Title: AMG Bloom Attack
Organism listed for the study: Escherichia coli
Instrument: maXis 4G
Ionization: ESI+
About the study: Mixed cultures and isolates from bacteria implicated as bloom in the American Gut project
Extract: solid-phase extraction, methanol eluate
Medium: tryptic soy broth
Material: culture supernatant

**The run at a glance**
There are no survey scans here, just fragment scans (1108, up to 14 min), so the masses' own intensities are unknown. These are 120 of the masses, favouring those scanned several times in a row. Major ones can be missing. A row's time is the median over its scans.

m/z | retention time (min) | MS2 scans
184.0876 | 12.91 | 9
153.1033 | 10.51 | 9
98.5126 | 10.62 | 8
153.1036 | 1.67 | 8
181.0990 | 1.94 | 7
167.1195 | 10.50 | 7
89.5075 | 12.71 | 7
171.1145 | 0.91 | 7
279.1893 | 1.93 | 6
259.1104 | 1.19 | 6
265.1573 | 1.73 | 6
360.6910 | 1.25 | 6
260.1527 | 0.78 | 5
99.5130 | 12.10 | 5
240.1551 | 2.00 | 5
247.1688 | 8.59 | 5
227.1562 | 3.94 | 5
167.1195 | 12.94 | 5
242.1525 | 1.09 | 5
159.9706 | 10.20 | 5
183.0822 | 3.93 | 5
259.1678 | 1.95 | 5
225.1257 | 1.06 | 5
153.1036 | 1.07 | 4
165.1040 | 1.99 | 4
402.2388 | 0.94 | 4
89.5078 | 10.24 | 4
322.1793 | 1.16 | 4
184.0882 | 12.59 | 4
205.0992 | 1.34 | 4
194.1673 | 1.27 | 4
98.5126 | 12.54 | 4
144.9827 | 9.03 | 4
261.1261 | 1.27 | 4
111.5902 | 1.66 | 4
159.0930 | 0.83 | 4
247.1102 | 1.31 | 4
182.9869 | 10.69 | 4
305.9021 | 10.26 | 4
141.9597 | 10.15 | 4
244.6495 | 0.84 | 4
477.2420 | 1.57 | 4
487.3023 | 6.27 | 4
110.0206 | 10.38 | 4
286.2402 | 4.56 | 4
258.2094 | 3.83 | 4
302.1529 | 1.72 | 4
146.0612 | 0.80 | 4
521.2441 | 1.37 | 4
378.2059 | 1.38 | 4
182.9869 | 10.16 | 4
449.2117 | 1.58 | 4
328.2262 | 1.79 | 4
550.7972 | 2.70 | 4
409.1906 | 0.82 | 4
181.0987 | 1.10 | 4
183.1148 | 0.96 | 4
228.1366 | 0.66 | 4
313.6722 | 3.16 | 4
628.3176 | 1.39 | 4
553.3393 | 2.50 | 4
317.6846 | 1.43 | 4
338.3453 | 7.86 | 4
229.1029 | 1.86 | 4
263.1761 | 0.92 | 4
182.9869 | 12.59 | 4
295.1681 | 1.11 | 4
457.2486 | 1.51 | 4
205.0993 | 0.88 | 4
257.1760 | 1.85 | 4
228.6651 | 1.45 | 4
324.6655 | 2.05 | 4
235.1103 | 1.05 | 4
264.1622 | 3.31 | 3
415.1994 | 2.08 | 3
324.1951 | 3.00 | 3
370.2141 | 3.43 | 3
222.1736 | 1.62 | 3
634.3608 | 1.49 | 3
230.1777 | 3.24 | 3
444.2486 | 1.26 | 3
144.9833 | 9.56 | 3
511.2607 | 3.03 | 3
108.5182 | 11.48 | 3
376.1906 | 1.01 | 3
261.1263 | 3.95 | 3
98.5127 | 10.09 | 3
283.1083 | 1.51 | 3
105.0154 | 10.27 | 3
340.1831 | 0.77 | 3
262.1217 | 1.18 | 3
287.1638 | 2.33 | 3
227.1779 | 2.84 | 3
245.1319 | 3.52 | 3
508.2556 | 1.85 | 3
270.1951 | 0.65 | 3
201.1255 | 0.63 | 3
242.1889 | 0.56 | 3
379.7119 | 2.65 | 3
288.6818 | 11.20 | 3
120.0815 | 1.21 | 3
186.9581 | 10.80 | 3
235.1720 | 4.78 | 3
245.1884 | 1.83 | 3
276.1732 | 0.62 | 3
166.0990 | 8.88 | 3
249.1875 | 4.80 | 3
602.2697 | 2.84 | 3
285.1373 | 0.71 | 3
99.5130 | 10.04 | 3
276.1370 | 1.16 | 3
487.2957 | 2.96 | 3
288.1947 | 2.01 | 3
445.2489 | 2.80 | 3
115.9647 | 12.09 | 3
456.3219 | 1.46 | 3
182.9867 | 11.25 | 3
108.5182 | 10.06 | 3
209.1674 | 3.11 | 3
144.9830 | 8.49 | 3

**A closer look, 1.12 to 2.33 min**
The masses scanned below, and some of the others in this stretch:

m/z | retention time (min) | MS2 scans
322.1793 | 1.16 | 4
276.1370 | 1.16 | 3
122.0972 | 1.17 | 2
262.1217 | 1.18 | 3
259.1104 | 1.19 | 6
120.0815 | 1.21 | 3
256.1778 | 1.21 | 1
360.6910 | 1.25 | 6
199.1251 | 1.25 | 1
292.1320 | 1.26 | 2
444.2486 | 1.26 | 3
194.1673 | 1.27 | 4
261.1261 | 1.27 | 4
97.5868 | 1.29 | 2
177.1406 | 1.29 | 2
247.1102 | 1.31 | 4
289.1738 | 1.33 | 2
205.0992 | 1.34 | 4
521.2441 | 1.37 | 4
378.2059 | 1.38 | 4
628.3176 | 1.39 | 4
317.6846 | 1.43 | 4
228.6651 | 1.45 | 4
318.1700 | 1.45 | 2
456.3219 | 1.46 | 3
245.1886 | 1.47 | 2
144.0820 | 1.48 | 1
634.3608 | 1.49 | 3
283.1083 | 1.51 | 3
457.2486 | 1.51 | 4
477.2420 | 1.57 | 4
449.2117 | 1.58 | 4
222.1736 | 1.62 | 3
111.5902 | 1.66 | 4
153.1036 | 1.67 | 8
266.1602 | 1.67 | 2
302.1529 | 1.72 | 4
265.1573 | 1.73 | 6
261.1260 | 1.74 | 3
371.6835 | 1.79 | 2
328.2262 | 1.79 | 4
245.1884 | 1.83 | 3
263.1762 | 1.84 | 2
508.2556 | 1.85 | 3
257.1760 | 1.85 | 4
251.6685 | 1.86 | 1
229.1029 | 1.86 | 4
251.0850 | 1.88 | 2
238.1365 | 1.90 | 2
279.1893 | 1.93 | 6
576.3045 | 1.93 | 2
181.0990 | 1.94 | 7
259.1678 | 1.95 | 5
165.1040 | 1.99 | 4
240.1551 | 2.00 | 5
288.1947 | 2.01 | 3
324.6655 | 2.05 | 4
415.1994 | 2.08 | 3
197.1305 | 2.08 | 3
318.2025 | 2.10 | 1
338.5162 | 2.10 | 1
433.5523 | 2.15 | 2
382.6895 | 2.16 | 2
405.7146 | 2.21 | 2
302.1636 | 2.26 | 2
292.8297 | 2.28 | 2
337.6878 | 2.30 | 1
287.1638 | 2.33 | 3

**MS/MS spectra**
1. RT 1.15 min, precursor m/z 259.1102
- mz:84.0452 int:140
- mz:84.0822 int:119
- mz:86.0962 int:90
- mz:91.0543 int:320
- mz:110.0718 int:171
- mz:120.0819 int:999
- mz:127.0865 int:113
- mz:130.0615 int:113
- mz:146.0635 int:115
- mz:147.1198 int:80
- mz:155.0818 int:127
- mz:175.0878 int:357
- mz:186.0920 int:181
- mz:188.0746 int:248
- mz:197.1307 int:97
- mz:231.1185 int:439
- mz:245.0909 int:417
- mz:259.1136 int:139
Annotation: Best ion formula, uncertain: C14H15N2O3+.

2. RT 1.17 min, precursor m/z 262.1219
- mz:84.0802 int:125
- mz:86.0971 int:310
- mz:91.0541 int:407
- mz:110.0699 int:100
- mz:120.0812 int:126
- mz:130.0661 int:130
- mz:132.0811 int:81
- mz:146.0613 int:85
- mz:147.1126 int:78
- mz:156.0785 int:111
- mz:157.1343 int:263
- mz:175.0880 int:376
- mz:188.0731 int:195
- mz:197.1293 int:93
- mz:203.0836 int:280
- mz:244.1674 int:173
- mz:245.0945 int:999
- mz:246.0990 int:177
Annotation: Fragments: 245.0945 C10H17N2O3S+, 91.0541 C7H7+. Level 4: C10H19N3O3S | [M+H]+.

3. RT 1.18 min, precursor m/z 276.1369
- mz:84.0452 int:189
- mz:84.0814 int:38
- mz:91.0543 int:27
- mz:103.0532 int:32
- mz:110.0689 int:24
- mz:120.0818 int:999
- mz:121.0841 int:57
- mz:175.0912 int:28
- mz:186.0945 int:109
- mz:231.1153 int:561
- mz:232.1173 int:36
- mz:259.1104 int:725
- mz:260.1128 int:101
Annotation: Mass differences fit NH3 to 259.1104, CH3NO to 231.1153. Assigned product ions: 120.0818 C8H10N+, 84.0452 C4H6NO+. Ion formula C14H18N3O3+; adduct and structure open.

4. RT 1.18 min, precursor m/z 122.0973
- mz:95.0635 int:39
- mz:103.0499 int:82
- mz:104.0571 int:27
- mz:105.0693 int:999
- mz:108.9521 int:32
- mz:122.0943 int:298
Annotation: Ion formula C8H12N+; adduct and structure open.

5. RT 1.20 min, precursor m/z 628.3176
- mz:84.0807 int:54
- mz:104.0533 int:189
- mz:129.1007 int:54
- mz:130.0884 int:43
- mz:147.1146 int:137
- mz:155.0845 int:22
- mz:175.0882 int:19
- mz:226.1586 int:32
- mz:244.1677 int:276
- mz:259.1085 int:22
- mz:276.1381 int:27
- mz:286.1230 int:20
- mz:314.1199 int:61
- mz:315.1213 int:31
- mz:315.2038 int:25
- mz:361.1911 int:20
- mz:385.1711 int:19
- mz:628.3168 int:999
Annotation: Fragment formulas: 244.1677 C16H22NO+, 104.0533 C4H10NS+, 84.0807 C5H10N+. C27H46N7O8S+; most likely C27H45N7O8S as [M+H]+. No structure assigned.
Ranked candidates for C27H45N7O8S [M+H]+: 20% CSCCC(NC(=O)C(C)NC(=O)C1CCC(=O)N1)C(=O)NC(C)C(=O)N1CCCC1C(=O)NC(CCCCN)C(=O)O (in silico); 80% something else

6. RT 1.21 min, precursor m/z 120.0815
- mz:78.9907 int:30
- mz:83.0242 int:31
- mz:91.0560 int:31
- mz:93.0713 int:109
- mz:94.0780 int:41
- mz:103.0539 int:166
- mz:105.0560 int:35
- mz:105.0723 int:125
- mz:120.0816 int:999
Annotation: Fragment formulas: 103.0539 C8H7+, 93.0713 C7H9+. Ion formula C8H10N+; adduct and structure open. Possibly formed in the source.

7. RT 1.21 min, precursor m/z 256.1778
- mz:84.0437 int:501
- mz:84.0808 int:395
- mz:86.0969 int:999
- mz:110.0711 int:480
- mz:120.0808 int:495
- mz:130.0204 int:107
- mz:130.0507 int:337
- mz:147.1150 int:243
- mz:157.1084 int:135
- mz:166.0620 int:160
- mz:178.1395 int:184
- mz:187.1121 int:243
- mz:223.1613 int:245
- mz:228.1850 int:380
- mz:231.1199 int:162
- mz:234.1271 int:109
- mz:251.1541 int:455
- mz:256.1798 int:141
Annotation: Fragments with one fitting formula: 120.0808 C8H10N+, 86.0969 C5H12N+, 84.0808 C5H10N+.

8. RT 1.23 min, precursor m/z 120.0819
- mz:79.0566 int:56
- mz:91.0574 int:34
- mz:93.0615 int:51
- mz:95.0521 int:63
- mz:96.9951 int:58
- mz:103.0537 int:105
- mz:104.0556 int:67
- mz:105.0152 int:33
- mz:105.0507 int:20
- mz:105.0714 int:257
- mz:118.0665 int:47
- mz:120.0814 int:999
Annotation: Ion formula C8H10N+; adduct and structure open. This scan alone may not settle the call.

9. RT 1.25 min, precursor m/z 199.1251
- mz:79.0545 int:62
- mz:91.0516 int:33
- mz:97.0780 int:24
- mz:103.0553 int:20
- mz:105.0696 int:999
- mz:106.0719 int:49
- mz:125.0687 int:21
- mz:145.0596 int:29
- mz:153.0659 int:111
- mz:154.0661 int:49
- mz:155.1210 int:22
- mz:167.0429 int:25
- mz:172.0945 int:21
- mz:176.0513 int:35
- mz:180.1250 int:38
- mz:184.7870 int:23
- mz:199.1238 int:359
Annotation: [M]+ of C13H15N2; best candidate, uncertain: 1-[(3-methylphenyl)methyl]pyridin-1-ium-2-amine, Cc1cccc(C[n+]2ccccc2N)c1. This scan alone may not settle the call.
Ranked candidates: 56% 1-[(3-methylphenyl)methyl]pyridin-1-ium-2-amine, Cc1cccc(C[n+]2ccccc2N)c1 as [M]+; 8% 1-[(3-methylphenyl)methyl]pyridin-4-imine, Cc1cccc(Cn2ccc(=N)cc2)c1 as [M]+; 36% something else

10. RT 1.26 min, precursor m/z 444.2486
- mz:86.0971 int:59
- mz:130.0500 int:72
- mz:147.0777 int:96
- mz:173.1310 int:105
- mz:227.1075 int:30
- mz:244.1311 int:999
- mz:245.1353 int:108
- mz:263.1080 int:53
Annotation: C19H34N5O7+; most likely C19H33N5O7 as [M+H]+. No structure assigned.
Ranked candidates for C19H33N5O7 [M+H]+: 13% CCC(C)C(NC(=O)C(N)CO)C(=O)N1CCCC1C(=O)NC(CCC(N)=O)C(=O)O (in silico); 6% CC(C)CC(NC(=O)C(N)CO)C(=O)N1CCCC1C(=O)NC(CCC(N)=O)C(=O)O (in silico); 81% something else

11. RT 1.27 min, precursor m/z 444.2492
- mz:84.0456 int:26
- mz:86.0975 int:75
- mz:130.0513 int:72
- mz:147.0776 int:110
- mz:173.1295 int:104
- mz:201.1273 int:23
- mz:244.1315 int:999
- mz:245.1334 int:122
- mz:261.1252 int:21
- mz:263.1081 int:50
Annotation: Fragments: 244.1315 C15H18NO2+, 173.1295 C8H17N2O2+, 147.0776 C5H11N2O3+, 86.0975 C5H12N+. C19H34N5O7+; most likely C19H33N5O7 as [M+H]+. No structure assigned.
Ranked candidates for C19H33N5O7 [M+H]+: 13% CCC(C)C(NC(=O)C(N)CO)C(=O)N1CCCC1C(=O)NC(CCC(N)=O)C(=O)O (in silico); 6% CC(C)CC(NC(=O)C(N)CO)C(=O)N1CCCC1C(=O)NC(CCC(N)=O)C(=O)O (in silico); 81% something else

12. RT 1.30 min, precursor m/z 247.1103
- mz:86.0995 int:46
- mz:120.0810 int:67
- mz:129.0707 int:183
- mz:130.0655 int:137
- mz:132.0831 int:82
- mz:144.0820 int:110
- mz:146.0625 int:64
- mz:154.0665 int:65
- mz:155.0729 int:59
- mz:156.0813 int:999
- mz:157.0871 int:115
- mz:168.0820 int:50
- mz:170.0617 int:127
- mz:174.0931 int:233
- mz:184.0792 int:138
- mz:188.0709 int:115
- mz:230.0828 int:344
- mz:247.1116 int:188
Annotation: Assigned ions: 230.0828 C13H12NO3+, 156.0813 C11H10N+. C13H15N2O3+; most likely C13H14N2O3 as [M+H]+. No structure assigned.
Ranked candidates for C13H14N2O3 [M+H]+: 43% O=C(O)C1Cc2c([nH]c3ccccc23)C(CO)N1; 4% 2-amino-5-(1H-indol-3-yl)-4-oxopentanoic acid, NC(CC(=O)Cc1c[nH]c2ccccc12)C(=O)O; 53% something else

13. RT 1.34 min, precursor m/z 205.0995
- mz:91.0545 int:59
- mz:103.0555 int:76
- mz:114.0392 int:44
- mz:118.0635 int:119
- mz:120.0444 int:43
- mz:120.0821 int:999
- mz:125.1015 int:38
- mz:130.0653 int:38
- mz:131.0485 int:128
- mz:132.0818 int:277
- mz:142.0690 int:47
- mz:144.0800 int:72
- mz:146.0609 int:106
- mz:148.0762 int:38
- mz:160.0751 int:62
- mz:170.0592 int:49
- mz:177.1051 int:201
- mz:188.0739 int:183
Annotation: Fragments: 132.0818 C9H10N+, 131.0485 C9H7O+, 120.0821 C8H10N+, 118.0635 C8H8N+. Ion formula C11H13N2O2+; adduct and structure open. Possibly formed in the source.

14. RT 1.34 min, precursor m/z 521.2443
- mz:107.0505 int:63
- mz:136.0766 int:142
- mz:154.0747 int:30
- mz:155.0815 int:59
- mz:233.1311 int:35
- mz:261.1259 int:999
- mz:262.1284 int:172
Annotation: Assigned ions: 261.1259 C19H17O+, 155.0815 C7H11N2O2+, 136.0766 C8H10NO+, 107.0505 C7H7O+. Ion formula C28H33N4O6+; adduct and structure open.

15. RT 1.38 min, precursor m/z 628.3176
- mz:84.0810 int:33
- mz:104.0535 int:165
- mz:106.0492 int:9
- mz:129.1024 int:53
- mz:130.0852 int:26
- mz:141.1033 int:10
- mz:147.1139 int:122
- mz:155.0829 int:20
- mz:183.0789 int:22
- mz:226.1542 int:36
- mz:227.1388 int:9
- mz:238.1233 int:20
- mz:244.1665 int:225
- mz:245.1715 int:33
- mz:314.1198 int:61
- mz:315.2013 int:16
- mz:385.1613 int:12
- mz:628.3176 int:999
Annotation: Peaks explained: 226.1542 C11H20N3O2+, 147.1139 C6H15N2O2+, 130.0852 C6H12NO2+, 129.1024 C6H13N2O+, 104.0535 C4H10NS+, 84.0810 C5H10N+. C27H46N7O8S+; most likely C27H45N7O8S as [M+H]+. No structure assigned. Likely class: Polypeptides.
Ranked candidates for C27H45N7O8S [M+H]+: 20% CSCCC(NC(=O)C(C)NC(=O)C1CCC(=O)N1)C(=O)NC(C)C(=O)N1CCCC1C(=O)NC(CCCCN)C(=O)O (in silico); 80% something else

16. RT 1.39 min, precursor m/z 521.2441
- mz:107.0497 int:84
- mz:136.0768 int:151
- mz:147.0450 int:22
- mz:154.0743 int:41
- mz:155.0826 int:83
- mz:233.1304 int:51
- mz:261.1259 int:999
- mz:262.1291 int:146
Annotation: Fragment formulas: 261.1259 C19H17O+, 136.0768 C8H10NO+. Ion formula C28H33N4O6+; adduct and structure open. Likely class: Carboxylic acids and derivatives.

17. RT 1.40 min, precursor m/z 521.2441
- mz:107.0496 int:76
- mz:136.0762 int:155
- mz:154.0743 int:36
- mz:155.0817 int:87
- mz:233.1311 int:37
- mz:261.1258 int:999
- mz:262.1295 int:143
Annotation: Assigned ions: 261.1258 C19H17O+, 155.0817 C7H11N2O2+, 136.0762 C8H10NO+. Ion formula C28H33N4O6+; adduct and structure open.

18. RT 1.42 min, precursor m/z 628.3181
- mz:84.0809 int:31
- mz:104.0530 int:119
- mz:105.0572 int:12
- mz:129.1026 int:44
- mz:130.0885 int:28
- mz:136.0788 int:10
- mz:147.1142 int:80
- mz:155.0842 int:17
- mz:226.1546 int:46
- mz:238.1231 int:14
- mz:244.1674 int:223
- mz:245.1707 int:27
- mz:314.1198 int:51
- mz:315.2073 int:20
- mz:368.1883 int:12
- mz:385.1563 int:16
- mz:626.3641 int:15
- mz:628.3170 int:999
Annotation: Fragments: 226.1546 C11H20N3O2+, 104.0530 C4H10NS+. C27H46N7O8S+; most likely C27H45N7O8S as [M+H]+. No structure assigned.
Ranked candidates for C27H45N7O8S [M+H]+: 20% CSCCC(NC(=O)C(C)NC(=O)C1CCC(=O)N1)C(=O)NC(C)C(=O)N1CCCC1C(=O)NC(CCCCN)C(=O)O (in silico); 80% something else

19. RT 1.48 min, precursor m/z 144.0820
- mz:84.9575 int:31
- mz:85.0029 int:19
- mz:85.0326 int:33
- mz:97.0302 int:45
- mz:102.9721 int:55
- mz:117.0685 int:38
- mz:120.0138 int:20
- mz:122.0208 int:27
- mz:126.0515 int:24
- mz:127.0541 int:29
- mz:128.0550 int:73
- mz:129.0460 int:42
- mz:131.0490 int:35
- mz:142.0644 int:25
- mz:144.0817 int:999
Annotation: Mass differences fit NH3 to 127.0541. Ion formula C10H10N+; adduct and structure open. This scan alone may not settle the call.

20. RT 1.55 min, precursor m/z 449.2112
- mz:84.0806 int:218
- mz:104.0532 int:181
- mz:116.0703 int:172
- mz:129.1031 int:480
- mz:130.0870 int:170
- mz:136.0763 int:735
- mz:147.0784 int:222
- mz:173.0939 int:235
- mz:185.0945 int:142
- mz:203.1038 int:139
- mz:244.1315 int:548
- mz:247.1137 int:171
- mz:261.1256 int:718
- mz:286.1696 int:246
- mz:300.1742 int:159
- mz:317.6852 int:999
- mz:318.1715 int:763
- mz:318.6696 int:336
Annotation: Best ion formula, uncertain: C18H33N4O7S+. This scan alone may not settle the call.
Ranked candidates for C18H32N4O7S [M+H]+: 21% CSCCC(NC(=O)C(NC(=O)C(N)C(C)O)C(C)O)C(=O)N1CCCC1C(=O)O; 79% something else

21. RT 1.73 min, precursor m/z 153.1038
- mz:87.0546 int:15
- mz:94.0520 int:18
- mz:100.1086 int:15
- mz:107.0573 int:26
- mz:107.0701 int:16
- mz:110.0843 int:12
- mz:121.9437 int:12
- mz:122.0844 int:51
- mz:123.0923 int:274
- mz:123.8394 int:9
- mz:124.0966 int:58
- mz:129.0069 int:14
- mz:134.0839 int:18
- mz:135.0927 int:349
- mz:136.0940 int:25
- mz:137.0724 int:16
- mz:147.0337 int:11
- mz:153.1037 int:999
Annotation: Mass differences fit H2O to 135.0927, CH2O to 123.0923. Tentative formulas, best first: C8H13N2O+ 0.67. Top candidate: [M+H]+ of C8H12N2O. Under C8H13N2O+: fragments: 135.0927 C8H11N2+, 123.0923 C7H11N2+, 87.0546 C3H7N2O+.

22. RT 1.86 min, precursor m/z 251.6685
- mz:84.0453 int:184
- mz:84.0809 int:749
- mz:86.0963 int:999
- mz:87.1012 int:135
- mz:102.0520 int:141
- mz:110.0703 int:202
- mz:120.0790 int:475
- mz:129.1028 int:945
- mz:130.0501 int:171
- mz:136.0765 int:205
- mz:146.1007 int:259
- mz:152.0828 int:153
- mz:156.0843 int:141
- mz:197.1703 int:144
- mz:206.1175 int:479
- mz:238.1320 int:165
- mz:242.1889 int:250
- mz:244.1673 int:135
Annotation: Unassigned.

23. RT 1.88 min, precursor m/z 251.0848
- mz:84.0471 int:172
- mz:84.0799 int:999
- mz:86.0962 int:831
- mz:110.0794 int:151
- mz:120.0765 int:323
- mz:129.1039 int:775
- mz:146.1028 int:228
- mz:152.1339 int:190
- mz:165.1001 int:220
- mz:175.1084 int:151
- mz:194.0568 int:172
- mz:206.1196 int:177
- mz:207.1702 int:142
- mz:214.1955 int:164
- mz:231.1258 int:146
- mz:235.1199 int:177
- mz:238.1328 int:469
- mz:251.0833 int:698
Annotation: Best ion formula, uncertain: C10H16N2NaO2S+. Another ion of the same compound would help confirm this.

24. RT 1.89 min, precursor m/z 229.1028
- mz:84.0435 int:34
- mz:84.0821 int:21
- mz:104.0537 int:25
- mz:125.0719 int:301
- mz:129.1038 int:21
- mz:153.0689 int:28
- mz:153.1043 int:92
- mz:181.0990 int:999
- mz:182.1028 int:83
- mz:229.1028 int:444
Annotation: Mass differences fit CH4S to 181.0990. Best ion formula, uncertain: C10H17N2O2S+.

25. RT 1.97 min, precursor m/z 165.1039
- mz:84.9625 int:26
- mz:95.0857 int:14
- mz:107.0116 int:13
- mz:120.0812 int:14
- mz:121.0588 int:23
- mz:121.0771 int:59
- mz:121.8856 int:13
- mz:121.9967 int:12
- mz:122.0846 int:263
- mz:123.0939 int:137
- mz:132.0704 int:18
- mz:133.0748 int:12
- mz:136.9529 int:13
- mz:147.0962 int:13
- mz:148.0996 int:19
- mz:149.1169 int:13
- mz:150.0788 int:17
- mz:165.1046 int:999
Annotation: Mass differences fit C2H2O to 123.0939. Fragments with one fitting formula: 95.0857 C7H11+. Tentative formulas, best first: C7H18O2P+ 0.73. Top candidate: [M+H]+ of C7H17O2P.

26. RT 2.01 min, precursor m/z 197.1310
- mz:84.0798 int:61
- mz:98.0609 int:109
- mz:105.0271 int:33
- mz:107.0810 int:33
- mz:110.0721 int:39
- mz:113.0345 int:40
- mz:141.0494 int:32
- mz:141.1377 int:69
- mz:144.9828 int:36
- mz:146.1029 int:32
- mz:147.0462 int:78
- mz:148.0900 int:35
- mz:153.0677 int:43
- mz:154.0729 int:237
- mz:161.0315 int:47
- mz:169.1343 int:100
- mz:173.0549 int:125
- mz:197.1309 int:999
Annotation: Mass differences fit CO to 169.1343.

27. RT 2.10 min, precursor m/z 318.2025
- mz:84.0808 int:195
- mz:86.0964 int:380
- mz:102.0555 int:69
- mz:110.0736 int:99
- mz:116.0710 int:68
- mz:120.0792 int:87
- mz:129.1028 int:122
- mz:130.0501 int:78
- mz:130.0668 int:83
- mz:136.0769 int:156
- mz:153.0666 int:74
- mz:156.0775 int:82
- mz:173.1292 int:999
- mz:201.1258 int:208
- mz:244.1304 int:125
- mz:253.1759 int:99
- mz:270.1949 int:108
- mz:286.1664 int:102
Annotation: C14H28N3O5+; most likely C14H27N3O5 as [M+H]+. No structure assigned. This scan alone may not settle the call.

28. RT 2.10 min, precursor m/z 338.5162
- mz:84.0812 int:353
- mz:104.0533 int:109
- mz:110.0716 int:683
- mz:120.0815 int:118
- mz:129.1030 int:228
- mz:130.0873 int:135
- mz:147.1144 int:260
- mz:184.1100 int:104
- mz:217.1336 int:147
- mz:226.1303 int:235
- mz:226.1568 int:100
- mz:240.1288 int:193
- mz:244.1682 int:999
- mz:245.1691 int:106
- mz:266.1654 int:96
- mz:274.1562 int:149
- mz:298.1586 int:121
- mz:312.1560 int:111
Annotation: Fragments with one fitting formula: 130.0873 C6H12NO2+, 84.0812 C5H10N+.

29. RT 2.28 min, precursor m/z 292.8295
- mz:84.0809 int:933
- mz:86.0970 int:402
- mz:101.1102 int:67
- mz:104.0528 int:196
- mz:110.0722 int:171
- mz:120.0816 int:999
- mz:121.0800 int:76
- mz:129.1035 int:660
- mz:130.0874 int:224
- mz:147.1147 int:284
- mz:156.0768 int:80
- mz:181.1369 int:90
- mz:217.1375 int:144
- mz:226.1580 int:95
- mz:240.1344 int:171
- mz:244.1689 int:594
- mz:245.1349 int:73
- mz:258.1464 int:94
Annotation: Fragments with one fitting formula: 86.0970 C5H12N+, 84.0809 C5H10N+.

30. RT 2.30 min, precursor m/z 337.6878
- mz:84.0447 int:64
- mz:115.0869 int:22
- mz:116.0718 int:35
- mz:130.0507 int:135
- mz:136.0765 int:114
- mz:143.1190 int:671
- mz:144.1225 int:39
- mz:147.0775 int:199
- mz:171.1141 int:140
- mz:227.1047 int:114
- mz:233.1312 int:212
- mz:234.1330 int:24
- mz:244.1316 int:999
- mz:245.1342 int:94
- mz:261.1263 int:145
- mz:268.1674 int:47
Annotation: Fragments with one fitting formula: 84.0447 C4H6NO+.

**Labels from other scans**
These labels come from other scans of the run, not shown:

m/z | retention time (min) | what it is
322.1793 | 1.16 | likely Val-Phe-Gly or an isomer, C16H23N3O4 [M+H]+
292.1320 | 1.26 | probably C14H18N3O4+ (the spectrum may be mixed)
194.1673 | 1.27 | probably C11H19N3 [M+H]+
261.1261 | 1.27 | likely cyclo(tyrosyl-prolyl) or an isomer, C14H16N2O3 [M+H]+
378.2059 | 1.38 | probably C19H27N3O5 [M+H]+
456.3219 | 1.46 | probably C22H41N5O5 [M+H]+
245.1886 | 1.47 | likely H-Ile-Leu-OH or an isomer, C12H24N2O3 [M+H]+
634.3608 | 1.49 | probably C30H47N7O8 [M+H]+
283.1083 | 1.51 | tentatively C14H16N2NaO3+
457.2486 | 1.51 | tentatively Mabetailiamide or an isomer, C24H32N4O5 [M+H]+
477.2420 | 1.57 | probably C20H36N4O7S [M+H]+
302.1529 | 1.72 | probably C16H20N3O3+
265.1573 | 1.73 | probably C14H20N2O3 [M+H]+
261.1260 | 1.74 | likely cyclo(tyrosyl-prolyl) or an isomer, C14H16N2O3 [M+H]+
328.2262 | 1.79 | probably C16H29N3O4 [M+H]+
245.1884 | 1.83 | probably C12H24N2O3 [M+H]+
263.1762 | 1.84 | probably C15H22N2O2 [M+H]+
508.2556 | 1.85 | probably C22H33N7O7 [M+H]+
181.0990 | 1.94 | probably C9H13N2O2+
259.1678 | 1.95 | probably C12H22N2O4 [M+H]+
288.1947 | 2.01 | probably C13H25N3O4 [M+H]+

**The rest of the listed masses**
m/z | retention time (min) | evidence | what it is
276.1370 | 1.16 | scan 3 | probably C14H18N3O3+
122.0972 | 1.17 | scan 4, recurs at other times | C8H12N+ (perhaps background, or a peak's tail)
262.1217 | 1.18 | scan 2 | probably C10H19N3O3S [M+H]+
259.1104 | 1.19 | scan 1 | tentatively C14H15N2O3+
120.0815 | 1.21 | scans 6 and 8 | C8H10N+
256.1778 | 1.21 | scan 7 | unassigned
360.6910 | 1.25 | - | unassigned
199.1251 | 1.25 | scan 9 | tentatively 1-[(3-methylphenyl)methyl]pyridin-1-ium-2-amine, C13H15N2 [M]+
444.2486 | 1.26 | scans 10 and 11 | probably C19H33N5O7 [M+H]+
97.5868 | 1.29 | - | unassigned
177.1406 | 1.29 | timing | probably [M+H-NH3]+ of the molecule that gives 194.1673 (C11H19N3)
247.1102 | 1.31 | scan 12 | probably C13H14N2O3 [M+H]+
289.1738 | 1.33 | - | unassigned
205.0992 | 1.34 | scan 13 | C11H13N2O2+
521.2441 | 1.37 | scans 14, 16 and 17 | C28H33N4O6+
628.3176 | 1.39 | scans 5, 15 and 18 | probably C27H45N7O8S [M+H]+
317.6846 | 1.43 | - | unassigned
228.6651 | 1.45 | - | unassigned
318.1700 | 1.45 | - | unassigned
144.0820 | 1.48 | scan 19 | probably C10H10N+
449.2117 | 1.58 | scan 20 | tentatively C18H33N4O7S+
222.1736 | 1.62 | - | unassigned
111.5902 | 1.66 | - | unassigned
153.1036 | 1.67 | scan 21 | unassigned
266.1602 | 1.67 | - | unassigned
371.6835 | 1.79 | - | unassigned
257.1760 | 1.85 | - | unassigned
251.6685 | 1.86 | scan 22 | unassigned
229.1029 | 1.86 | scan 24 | tentatively C10H17N2O2S+
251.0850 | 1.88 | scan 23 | tentatively C10H16N2NaO2S+
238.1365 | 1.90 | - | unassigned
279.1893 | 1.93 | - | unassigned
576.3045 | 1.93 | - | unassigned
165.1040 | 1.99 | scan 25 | unassigned
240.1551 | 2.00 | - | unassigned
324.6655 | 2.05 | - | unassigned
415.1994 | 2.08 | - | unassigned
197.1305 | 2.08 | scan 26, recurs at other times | unassigned (perhaps background, or a peak's tail)
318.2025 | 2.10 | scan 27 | probably C14H27N3O5 [M+H]+
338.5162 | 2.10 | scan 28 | unassigned
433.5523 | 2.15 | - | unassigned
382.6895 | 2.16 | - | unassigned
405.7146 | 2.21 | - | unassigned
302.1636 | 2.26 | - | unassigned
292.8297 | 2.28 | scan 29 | unassigned
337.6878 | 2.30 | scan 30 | unassigned
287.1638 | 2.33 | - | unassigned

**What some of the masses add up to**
- At 1.27 min, 2 masses probably come from one molecule, C11H19N3: 194.1673 [M+H]+ and 177.1406 [M+H-NH3]+.